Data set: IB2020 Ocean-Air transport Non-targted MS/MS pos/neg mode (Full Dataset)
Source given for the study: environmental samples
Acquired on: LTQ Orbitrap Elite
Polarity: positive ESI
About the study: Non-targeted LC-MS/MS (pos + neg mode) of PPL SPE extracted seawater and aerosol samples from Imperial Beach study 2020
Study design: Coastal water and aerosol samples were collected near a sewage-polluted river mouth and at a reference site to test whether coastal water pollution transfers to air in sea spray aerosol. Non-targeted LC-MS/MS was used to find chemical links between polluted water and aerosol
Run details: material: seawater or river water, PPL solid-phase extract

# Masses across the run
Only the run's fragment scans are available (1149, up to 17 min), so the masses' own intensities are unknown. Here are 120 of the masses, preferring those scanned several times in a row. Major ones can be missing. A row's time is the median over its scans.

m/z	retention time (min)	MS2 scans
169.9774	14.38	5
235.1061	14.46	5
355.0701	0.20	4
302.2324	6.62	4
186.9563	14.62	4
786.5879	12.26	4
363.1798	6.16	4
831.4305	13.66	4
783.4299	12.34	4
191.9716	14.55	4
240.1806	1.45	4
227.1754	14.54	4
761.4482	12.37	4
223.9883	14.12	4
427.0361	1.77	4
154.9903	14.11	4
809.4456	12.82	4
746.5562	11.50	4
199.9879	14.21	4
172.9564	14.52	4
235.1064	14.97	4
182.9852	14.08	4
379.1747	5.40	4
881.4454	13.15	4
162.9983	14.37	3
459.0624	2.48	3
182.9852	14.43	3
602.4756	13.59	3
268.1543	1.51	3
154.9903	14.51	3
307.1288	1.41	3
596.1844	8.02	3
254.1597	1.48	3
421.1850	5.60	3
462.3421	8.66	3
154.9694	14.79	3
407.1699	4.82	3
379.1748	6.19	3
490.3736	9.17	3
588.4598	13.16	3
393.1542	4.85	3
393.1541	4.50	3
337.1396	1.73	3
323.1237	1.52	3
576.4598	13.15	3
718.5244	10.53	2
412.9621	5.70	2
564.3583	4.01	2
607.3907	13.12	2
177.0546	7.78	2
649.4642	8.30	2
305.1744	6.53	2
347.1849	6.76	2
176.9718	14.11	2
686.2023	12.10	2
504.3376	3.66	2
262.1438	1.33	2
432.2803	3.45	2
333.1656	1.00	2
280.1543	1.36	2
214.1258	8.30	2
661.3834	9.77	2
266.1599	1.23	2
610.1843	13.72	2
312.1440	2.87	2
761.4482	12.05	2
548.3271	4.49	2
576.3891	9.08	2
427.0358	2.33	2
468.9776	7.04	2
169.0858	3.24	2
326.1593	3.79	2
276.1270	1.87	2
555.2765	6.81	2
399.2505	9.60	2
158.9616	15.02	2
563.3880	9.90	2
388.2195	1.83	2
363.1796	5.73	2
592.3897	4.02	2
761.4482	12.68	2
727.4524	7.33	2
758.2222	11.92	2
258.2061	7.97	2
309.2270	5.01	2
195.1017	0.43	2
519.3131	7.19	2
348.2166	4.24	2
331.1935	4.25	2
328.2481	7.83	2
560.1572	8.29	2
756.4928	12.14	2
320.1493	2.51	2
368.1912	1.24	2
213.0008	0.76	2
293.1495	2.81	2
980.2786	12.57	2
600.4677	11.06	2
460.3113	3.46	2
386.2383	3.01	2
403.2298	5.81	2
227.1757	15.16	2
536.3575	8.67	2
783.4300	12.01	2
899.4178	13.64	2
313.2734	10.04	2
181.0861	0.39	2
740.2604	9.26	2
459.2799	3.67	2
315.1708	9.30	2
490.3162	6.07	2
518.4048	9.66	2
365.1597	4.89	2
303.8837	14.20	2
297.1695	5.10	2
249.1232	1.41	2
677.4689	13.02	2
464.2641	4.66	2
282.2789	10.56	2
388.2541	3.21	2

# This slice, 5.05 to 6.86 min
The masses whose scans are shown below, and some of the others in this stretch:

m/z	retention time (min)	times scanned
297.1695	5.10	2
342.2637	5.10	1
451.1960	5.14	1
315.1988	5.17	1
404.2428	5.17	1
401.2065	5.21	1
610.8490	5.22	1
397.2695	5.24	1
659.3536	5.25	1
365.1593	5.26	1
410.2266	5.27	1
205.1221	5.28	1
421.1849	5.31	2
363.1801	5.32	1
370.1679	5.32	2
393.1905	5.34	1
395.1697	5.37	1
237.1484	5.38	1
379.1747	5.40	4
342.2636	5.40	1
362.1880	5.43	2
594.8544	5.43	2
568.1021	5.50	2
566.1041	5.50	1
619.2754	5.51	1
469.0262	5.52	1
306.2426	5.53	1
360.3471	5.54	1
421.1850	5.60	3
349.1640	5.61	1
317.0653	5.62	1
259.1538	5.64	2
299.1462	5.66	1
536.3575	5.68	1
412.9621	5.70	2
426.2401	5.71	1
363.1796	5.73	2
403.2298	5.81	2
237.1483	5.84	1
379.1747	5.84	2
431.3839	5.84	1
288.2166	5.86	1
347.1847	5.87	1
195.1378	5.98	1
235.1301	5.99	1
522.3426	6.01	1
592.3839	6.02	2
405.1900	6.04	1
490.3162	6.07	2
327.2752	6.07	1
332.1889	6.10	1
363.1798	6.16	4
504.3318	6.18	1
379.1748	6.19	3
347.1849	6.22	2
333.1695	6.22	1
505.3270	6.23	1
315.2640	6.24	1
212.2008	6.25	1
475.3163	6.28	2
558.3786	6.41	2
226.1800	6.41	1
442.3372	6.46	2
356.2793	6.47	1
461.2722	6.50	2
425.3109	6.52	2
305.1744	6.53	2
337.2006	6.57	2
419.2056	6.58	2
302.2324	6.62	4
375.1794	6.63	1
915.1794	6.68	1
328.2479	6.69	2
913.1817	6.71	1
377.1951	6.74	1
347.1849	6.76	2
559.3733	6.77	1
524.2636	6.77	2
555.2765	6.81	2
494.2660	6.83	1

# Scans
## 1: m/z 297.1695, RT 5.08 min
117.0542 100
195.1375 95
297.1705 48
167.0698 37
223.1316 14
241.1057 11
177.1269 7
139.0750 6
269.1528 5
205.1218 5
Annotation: Best ion formula, uncertain: C16H25O5+.
Peaks:
  117.0542 C5H9O3+
  139.0750 C8H11O2+
  167.0698 C9H11O3+
  177.1269 C12H17O+
  195.1375 C12H19O2+
  205.1218 C13H17O2+
  223.1316 C13H19O3+
  241.1057 C12H17O5+
  297.1705 C16H25O5+ precursor

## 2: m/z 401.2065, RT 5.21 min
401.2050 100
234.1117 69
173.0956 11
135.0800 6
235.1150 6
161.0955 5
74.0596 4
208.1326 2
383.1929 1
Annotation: Likely formula C22H28N2O5 ([M+H]+, ion C22H29N2O5+).
Peaks:
  74.0596 C3H8NO+
  135.0800 C9H11O+
  161.0955 C11H13O+
  173.0956 C12H13O+
  234.1117 C13H16NO3+
  401.2050 C22H29N2O5+ precursor
Candidates for C22H28N2O5 [M+H]+, with the chance of each:
  0.20 CC(Cc1ccc(OCC2CNC(=O)O2)cc1)NCC(O)COc1ccccc1 (in silico)
  0.80 not listed

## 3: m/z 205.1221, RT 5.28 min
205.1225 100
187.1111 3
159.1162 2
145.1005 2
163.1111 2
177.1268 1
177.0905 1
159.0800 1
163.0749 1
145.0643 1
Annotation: The ion is C13H17O2+.
Peaks:
  145.0643 C10H9O+
  145.1005 C11H13+
  159.0800 C11H11O+
  159.1162 C12H15+
  163.0749 C10H11O2+
  163.1111 C11H15O+
  177.0905 C11H13O2+
  177.1268 C12H17O+
  187.1111 C13H15O+
  205.1225 C13H17O2+ precursor

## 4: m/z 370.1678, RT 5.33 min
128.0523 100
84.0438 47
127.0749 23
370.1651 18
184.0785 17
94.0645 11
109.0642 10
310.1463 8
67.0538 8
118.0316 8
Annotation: Likely formula C18H27NO5S ([M+H]+, ion C18H28NO5S+).
Peaks:
  67.0538 C5H7+
  84.0438 C4H6NO+
  94.0645 C6H8N+
  109.0642 C7H9O+
  118.0316 C4H8NOS+
  127.0749 C7H11O2+
  128.0523 C6H10NS+
  184.0785 C9H14NOS+
  310.1463 C16H24NO3S+
  370.1651 C18H28NO5S+ precursor

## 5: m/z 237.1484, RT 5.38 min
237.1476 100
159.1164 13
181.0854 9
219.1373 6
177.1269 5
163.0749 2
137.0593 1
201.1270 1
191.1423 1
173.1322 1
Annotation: The ion is C14H21O3+.
Peaks:
  137.0593 C8H9O2+
  159.1164 C12H15+
  163.0749 C10H11O2+
  173.1322 C13H17+
  177.1269 C12H17O+
  181.0854 C10H13O3+
  191.1423 C13H19O+
  201.1270 C14H17O+
  219.1373 C14H19O2+
  237.1476 C14H21O3+ precursor

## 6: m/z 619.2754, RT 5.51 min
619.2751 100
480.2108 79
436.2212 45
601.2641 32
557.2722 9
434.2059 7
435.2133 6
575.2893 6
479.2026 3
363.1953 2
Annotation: Likely formula C33H38N4O8 ([M+H]+, ion C33H39N4O8+). Class: Tetrapyrroles and derivatives.
Peaks:
  434.2059 C25H28N3O4+
  436.2212 C25H30N3O4+
  480.2108 C26H30N3O6+
  557.2722 C32H37N4O5+
  601.2641 C33H37N4O7+
  619.2751 C33H39N4O8+ precursor

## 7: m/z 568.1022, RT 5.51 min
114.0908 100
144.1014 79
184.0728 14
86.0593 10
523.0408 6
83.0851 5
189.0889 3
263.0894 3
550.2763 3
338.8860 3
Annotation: Formula C24H15F2N7O8 ([M+H]+), rings plus double bonds: 20. No structure assigned.
Peaks:
  86.0593 C4H8NO+

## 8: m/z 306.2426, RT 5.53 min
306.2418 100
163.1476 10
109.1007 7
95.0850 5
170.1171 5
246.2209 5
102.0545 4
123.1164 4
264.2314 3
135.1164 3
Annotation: The ion is C19H32NO2+.
Peaks:
  95.0850 C7H11+
  102.0545 C4H8NO2+
  109.1007 C8H13+
  123.1164 C9H15+
  135.1164 C10H15+
  163.1476 C12H19+
  170.1171 C9H16NO2+
  246.2209 C17H28N+
  264.2314 C17H30NO+
  306.2418 C19H32NO2+ precursor

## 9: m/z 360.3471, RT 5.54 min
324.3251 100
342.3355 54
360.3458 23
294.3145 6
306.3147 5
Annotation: Likely formula C21H45NO3 ([M+H]+, ion C21H46NO3+).
Peaks:
  294.3145 C20H40N+
  306.3147 C21H40N+
  324.3251 C21H42NO+
  342.3355 C21H44NO2+
  360.3458 C21H46NO3+ precursor

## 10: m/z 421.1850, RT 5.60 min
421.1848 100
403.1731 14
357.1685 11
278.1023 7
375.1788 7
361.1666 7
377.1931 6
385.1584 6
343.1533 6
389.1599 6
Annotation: Likely formula C22H28O8 ([M+H]+, ion C22H29O8+).
Peaks:
  343.1533 C20H23O5+
  357.1685 C21H25O5+
  375.1788 C21H27O6+
  403.1731 C22H27O7+
  421.1848 C22H29O8+ precursor

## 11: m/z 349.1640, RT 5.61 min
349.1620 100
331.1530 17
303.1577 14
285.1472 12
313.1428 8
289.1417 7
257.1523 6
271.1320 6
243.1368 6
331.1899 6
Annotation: Likely formula C19H24O6 ([M+H]+, ion C19H25O6+).
Peaks:
  243.1368 C16H19O2+
  257.1523 C17H21O2+
  271.1320 C17H19O3+
  285.1472 C18H21O3+
  289.1417 C17H21O4+
  303.1577 C18H23O4+
  313.1428 C19H21O4+
  331.1530 C19H23O5+
  349.1620 C19H25O6+ precursor

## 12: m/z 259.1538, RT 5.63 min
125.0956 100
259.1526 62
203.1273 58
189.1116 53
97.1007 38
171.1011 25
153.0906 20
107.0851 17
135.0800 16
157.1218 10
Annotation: The ion is C13H23O5+.
Peaks:
  97.1007 C7H13+
  107.0851 C8H11+
  125.0956 C8H13O+
  135.0800 C9H11O+
  153.0906 C9H13O2+
  157.1218 C9H17O2+
  171.1011 C9H15O3+
  189.1116 C9H17O4+
  203.1273 C10H19O4+
  259.1526 C13H23O5+ precursor

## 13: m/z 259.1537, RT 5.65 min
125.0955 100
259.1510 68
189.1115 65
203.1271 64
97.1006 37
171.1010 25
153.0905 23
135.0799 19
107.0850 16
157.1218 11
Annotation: Likely formula C13H22O5 ([M+H]+, ion C13H23O5+).
Peaks:
  97.1006 C7H13+
  107.0850 C8H11+
  125.0955 C8H13O+
  135.0799 C9H11O+
  153.0905 C9H13O2+
  157.1218 C9H17O2+
  171.1010 C9H15O3+
  189.1115 C9H17O4+
  203.1271 C10H19O4+
  259.1510 C13H23O5+ precursor

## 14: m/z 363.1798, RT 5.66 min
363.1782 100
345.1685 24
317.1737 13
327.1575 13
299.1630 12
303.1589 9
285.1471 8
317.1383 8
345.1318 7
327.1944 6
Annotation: Likely formula C20H26O6 ([M+H]+, ion C20H27O6+).
Peaks:
  285.1471 C18H21O3+
  299.1630 C19H23O3+
  317.1737 C19H25O4+
  327.1575 C20H23O4+
  345.1685 C20H25O5+
  363.1782 C20H27O6+ precursor

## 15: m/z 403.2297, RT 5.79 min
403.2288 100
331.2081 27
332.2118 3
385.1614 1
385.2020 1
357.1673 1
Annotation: The ion is C18H36NaO8+.
Peaks:
  331.2081 C15H32NaO6+
  403.2288 C18H36NaO8+ precursor

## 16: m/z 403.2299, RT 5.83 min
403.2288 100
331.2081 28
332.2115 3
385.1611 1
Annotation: The ion is C18H36NaO8+.
Peaks:
  331.2081 C15H32NaO6+
  403.2288 C18H36NaO8+ precursor

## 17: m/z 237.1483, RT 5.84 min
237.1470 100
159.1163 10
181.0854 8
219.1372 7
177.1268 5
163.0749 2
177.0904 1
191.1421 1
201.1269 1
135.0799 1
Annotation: The ion is C14H21O3+.
Peaks:
  135.0799 C9H11O+
  159.1163 C12H15+
  163.0749 C10H11O2+
  177.0904 C11H13O2+
  177.1268 C12H17O+
  181.0854 C10H13O3+
  191.1421 C13H19O+
  201.1269 C14H17O+
  219.1372 C14H19O2+
  237.1470 C14H21O3+ precursor

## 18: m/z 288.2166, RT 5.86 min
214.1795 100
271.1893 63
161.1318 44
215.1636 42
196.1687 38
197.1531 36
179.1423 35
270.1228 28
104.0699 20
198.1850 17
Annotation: The ion is C15H30NO4+.
Peaks:
  104.0699 C4H10NO2+
  161.1318 C12H17+
  179.1423 C12H19O+
  196.1687 C12H22NO+
  197.1531 C12H21O2+
  198.1850 C12H24NO+
  214.1795 C12H24NO2+
  215.1636 C12H23O3+
  271.1893 C15H27O4+

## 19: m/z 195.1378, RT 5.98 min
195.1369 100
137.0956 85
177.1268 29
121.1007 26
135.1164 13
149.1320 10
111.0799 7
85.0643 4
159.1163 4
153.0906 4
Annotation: The ion is C12H19O2+.
Peaks:
  85.0643 C5H9O+
  111.0799 C7H11O+
  121.1007 C9H13+
  135.1164 C10H15+
  137.0956 C9H13O+
  149.1320 C11H17+
  153.0906 C9H13O2+
  159.1163 C12H15+
  177.1268 C12H17O+
  195.1369 C12H19O2+ precursor

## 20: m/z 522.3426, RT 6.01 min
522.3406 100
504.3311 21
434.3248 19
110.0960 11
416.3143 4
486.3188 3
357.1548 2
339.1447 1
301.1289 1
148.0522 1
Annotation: C29H48NO7+ fits the precursor's mass; [M+H]+ of C29H47NO7. Structure not assigned.
Peaks:
  110.0960 C7H12N+
  416.3143 C26H42NO3+
  434.3248 C26H44NO4+
  486.3188 C29H44NO5+
  504.3311 C29H46NO6+
  522.3406 C29H48NO7+ precursor

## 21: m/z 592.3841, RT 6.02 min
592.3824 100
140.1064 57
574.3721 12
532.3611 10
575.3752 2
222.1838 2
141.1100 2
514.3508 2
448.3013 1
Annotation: The ion is C33H54NO8+.
Peaks:
  140.1064 C8H14NO+
  532.3611 C31H50NO6+
  574.3721 C33H52NO7+
  592.3824 C33H54NO8+ precursor

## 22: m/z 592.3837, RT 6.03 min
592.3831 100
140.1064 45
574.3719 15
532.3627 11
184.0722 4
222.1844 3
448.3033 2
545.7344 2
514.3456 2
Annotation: The ion is C33H54NO8+.
Peaks:
  140.1064 C8H14NO+
  222.1844 C14H24NO+
  532.3627 C31H50NO6+
  574.3719 C33H52NO7+
  592.3831 C33H54NO8+ precursor

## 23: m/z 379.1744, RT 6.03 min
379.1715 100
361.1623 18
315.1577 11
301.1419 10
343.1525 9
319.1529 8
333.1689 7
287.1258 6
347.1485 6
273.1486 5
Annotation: Likely formula C20H26O7 ([M+H]+, ion C20H27O7+).
Peaks:
  287.1258 C17H19O4+
  301.1419 C18H21O4+
  315.1577 C19H23O4+
  319.1529 C18H23O5+
  333.1689 C19H25O5+
  343.1525 C20H23O5+
  347.1485 C19H23O6+
  361.1623 C20H25O6+
  379.1715 C20H27O7+ precursor

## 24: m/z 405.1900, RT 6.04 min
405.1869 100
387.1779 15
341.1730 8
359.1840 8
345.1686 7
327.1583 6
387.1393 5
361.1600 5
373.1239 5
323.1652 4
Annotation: Likely formula C22H28O7 ([M+H]+, ion C22H29O7+). Class: Prenol lipids.
Peaks:
  327.1583 C20H23O4+
  341.1730 C21H25O4+
  345.1686 C20H25O5+
  359.1840 C21H27O5+
  387.1779 C22H27O6+
  405.1869 C22H29O7+ precursor

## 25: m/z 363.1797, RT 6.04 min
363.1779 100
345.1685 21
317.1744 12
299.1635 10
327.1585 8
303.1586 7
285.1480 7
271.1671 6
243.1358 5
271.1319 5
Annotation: Likely formula C20H26O6 ([M+H]+, ion C20H27O6+).
Peaks:
  271.1319 C17H19O3+
  285.1480 C18H21O3+
  299.1635 C19H23O3+
  303.1586 C18H23O4+
  317.1744 C19H25O4+
  327.1585 C20H23O4+
  345.1685 C20H25O5+
  363.1779 C20H27O6+ precursor

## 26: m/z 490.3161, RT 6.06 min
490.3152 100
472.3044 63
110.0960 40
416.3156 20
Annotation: The ion is C28H44NO6+.
Peaks:
  110.0960 C7H12N+
  472.3044 C28H42NO5+
  490.3152 C28H44NO6+ precursor
Candidates for C28H43NO6 [M+H]+, with the chance of each:
  0.18 Borrelidin, CC1CC(C)CC(C)C(O)C(C#N)=CC=CCC(C2CCCC2C(=O)O)OC(=O)CC(O)C(C)C1
  0.82 not listed

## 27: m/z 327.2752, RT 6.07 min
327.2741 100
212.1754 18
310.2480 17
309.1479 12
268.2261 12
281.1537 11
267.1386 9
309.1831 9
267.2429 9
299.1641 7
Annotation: The ion is C17H35N4O2+. A better scan would help confirm this.

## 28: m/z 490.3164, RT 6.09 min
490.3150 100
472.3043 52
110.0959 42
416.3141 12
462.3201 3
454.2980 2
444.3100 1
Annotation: The ion is C28H44NO6+.
Peaks:
  110.0959 C7H12N+
  416.3141 C26H42NO3+
  462.3201 C27H44NO5+
  472.3043 C28H42NO5+
  490.3150 C28H44NO6+ precursor
Candidates for C28H43NO6 [M+H]+, with the chance of each:
  0.14 Borrelidin, CC1CC(C)CC(C)C(O)C(C#N)=CC=CCC(C2CCCC2C(=O)O)OC(=O)CC(O)C(C)C1
  0.86 not listed

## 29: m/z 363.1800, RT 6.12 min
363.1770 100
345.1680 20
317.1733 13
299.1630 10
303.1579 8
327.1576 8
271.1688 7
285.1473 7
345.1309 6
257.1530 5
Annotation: Likely formula C20H26O6 ([M+H]+, ion C20H27O6+).
Peaks:
  257.1530 C17H21O2+
  271.1688 C18H23O2+
  285.1473 C18H21O3+
  299.1630 C19H23O3+
  303.1579 C18H23O4+
  317.1733 C19H25O4+
  327.1576 C20H23O4+
  345.1680 C20H25O5+
  363.1770 C20H27O6+ precursor

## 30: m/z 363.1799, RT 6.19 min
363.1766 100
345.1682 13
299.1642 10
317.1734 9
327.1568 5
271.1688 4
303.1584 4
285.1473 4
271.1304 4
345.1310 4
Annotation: Likely formula C20H26O6 ([M+H]+, ion C20H27O6+).
Peaks:
  271.1688 C18H23O2+
  285.1473 C18H21O3+
  303.1584 C18H23O4+
  317.1734 C19H25O4+
  327.1568 C20H23O4+
  345.1682 C20H25O5+
  363.1766 C20H27O6+ precursor

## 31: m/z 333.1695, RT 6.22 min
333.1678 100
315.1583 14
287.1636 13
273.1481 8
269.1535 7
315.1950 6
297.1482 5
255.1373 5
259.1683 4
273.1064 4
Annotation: The ion is C19H25O5+.
Peaks:
  255.1373 C17H19O2+
  259.1683 C17H23O2+
  273.1481 C17H21O3+
  287.1636 C18H23O3+
  297.1482 C19H21O3+
  315.1583 C19H23O4+
  333.1678 C19H25O5+ precursor

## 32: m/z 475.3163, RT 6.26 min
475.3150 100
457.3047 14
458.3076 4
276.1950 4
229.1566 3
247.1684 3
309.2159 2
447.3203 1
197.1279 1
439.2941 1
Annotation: The ion is C27H43N2O5+.
Peaks:
  197.1279 C10H17N2O2+
  247.1684 C16H23O2+
  276.1950 C17H26NO2+
  309.2159 C17H29N2O3+
  439.2941 C27H39N2O3+
  447.3203 C26H43N2O4+
  457.3047 C27H41N2O4+
  475.3150 C27H43N2O5+ precursor

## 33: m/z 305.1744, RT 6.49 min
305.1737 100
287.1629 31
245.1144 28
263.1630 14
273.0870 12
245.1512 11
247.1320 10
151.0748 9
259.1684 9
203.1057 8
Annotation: The ion is C18H25O4+.
Peaks:
  151.0748 C9H11O2+
  203.1057 C13H15O2+
  247.1320 C15H19O3+
  259.1684 C17H23O2+
  263.1630 C16H23O3+
  287.1629 C18H23O3+
  305.1737 C18H25O4+ precursor

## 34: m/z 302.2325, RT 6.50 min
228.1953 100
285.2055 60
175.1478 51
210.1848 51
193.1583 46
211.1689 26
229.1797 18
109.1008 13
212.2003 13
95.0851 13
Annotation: The ion is C16H32NO4+.
Peaks:
  95.0851 C7H11+
  109.1008 C8H13+
  175.1478 C13H19+
  193.1583 C13H21O+
  210.1848 C13H24NO+
  211.1689 C13H23O2+
  212.2003 C13H26NO+
  228.1953 C13H26NO2+
  229.1797 C13H25O3+
  285.2055 C16H29O4+

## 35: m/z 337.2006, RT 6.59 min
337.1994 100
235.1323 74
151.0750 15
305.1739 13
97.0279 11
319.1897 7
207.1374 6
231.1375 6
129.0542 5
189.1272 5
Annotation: The ion is C19H29O5+.
Peaks:
  97.0279 C5H5O2+
  129.0542 C6H9O3+
  151.0750 C9H11O2+
  189.1272 C13H17O+
  207.1374 C13H19O2+
  231.1375 C15H19O2+
  235.1323 C14H19O3+
  305.1739 C18H25O4+
  319.1897 C19H27O4+
  337.1994 C19H29O5+ precursor

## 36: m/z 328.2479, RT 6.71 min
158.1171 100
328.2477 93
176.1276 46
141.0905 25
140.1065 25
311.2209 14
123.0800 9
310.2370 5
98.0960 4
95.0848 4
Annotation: [M+H]+ of C18H33NO4; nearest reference C(C(C)C)C1NC(=O)CCCCCCCC(C)OC(=O)CC1O, or a close isomer.
Peaks:
  123.0800 C8H11O+
  140.1065 C8H14NO+
  158.1171 C8H16NO2+
  176.1276 C8H18NO3+
  310.2370 C18H32NO3+
  328.2477 C18H34NO4+ precursor

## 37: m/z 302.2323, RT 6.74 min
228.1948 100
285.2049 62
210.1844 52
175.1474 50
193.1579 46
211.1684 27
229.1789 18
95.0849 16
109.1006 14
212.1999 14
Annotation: The ion is C16H32NO4+.
Peaks:
  95.0849 C7H11+
  109.1006 C8H13+
  175.1474 C13H19+
  193.1579 C13H21O+
  210.1844 C13H24NO+
  211.1684 C13H23O2+
  212.1999 C13H26NO+
  228.1948 C13H26NO2+
  229.1789 C13H25O3+
  285.2049 C16H29O4+

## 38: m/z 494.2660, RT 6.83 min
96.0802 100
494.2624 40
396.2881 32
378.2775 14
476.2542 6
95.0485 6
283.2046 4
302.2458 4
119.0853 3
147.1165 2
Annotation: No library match. Formula: undetermined. Precursor loses H3PO4 to 396.2881. By mass alone: 96.0802 C6H10N+, 95.0485 C6H7O+.

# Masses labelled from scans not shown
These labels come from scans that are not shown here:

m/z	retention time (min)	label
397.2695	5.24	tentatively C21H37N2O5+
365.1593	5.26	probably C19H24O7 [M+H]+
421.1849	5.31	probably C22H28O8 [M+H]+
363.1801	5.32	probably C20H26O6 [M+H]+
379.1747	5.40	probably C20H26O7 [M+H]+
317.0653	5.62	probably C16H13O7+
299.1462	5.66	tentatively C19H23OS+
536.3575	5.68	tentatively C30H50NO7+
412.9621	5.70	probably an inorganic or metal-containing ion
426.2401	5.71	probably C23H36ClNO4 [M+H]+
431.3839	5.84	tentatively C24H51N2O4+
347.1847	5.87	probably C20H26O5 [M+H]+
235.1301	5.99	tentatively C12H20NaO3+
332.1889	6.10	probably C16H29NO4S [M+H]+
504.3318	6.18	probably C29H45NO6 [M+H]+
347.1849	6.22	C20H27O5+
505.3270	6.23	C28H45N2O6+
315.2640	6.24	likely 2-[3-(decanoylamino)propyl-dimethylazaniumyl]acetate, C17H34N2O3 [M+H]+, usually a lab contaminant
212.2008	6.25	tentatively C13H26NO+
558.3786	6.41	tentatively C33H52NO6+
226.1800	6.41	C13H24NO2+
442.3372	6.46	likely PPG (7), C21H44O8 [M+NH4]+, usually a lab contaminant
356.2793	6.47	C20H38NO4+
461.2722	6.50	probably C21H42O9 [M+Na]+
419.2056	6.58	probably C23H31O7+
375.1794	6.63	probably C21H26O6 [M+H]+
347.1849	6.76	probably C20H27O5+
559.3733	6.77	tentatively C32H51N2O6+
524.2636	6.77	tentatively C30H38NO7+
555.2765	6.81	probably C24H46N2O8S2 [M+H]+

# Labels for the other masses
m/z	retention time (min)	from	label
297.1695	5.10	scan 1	tentatively C16H25O5+
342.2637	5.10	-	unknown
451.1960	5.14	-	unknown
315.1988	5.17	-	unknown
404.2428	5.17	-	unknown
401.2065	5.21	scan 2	probably C22H28N2O5 [M+H]+
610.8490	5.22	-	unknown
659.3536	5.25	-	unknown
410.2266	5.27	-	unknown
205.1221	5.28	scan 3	C13H17O2+
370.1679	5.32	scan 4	probably C18H27NO5S [M+H]+
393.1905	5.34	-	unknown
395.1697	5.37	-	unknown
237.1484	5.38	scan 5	C14H21O3+
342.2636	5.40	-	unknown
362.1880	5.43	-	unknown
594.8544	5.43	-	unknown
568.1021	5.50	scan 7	probably C24H15F2N7O8 [M+H]+
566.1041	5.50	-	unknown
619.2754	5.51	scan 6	probably C33H38N4O8 [M+H]+
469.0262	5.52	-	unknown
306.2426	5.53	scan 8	C19H32NO2+
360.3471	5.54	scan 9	probably C21H45NO3 [M+H]+
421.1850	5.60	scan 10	probably C22H28O8 [M+H]+
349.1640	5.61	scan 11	probably C19H24O6 [M+H]+
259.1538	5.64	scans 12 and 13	probably C13H22O5 [M+H]+
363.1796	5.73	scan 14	probably C20H26O6 [M+H]+
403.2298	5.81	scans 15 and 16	C18H36NaO8+
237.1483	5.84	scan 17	C14H21O3+
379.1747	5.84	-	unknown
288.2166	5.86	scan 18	C15H30NO4+
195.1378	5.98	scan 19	C12H19O2+
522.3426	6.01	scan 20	probably C29H47NO7 [M+H]+
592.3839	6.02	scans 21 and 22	C33H54NO8+
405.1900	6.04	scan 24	probably C22H28O7 [M+H]+
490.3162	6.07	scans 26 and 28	C28H44NO6+
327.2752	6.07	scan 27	probably C17H35N4O2+
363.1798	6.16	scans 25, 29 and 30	probably C20H26O6 [M+H]+
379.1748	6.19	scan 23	probably C20H26O7 [M+H]+
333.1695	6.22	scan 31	C19H25O5+
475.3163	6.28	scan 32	C27H43N2O5+
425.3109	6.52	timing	probably [M+H]+ of the molecule that gives 442.3372 (likely PPG (7)), usually a lab contaminant
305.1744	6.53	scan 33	C18H25O4+
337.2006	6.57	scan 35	C19H29O5+
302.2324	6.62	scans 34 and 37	C16H32NO4+
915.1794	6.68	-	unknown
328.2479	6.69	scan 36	tentatively CC(C)CC1NC(=O)CCCCCCCC(C)OC(=O)CC1O or an isomer, C18H33NO4 [M+H]+
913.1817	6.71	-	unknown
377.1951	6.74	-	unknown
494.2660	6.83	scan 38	unknown

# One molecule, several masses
- At 6.46 min, 2 masses probably come from one molecule, likely PPG (7) (C21H44O8), usually a lab contaminant: 442.3372 [M+NH4]+ and 425.3109 [M+H]+.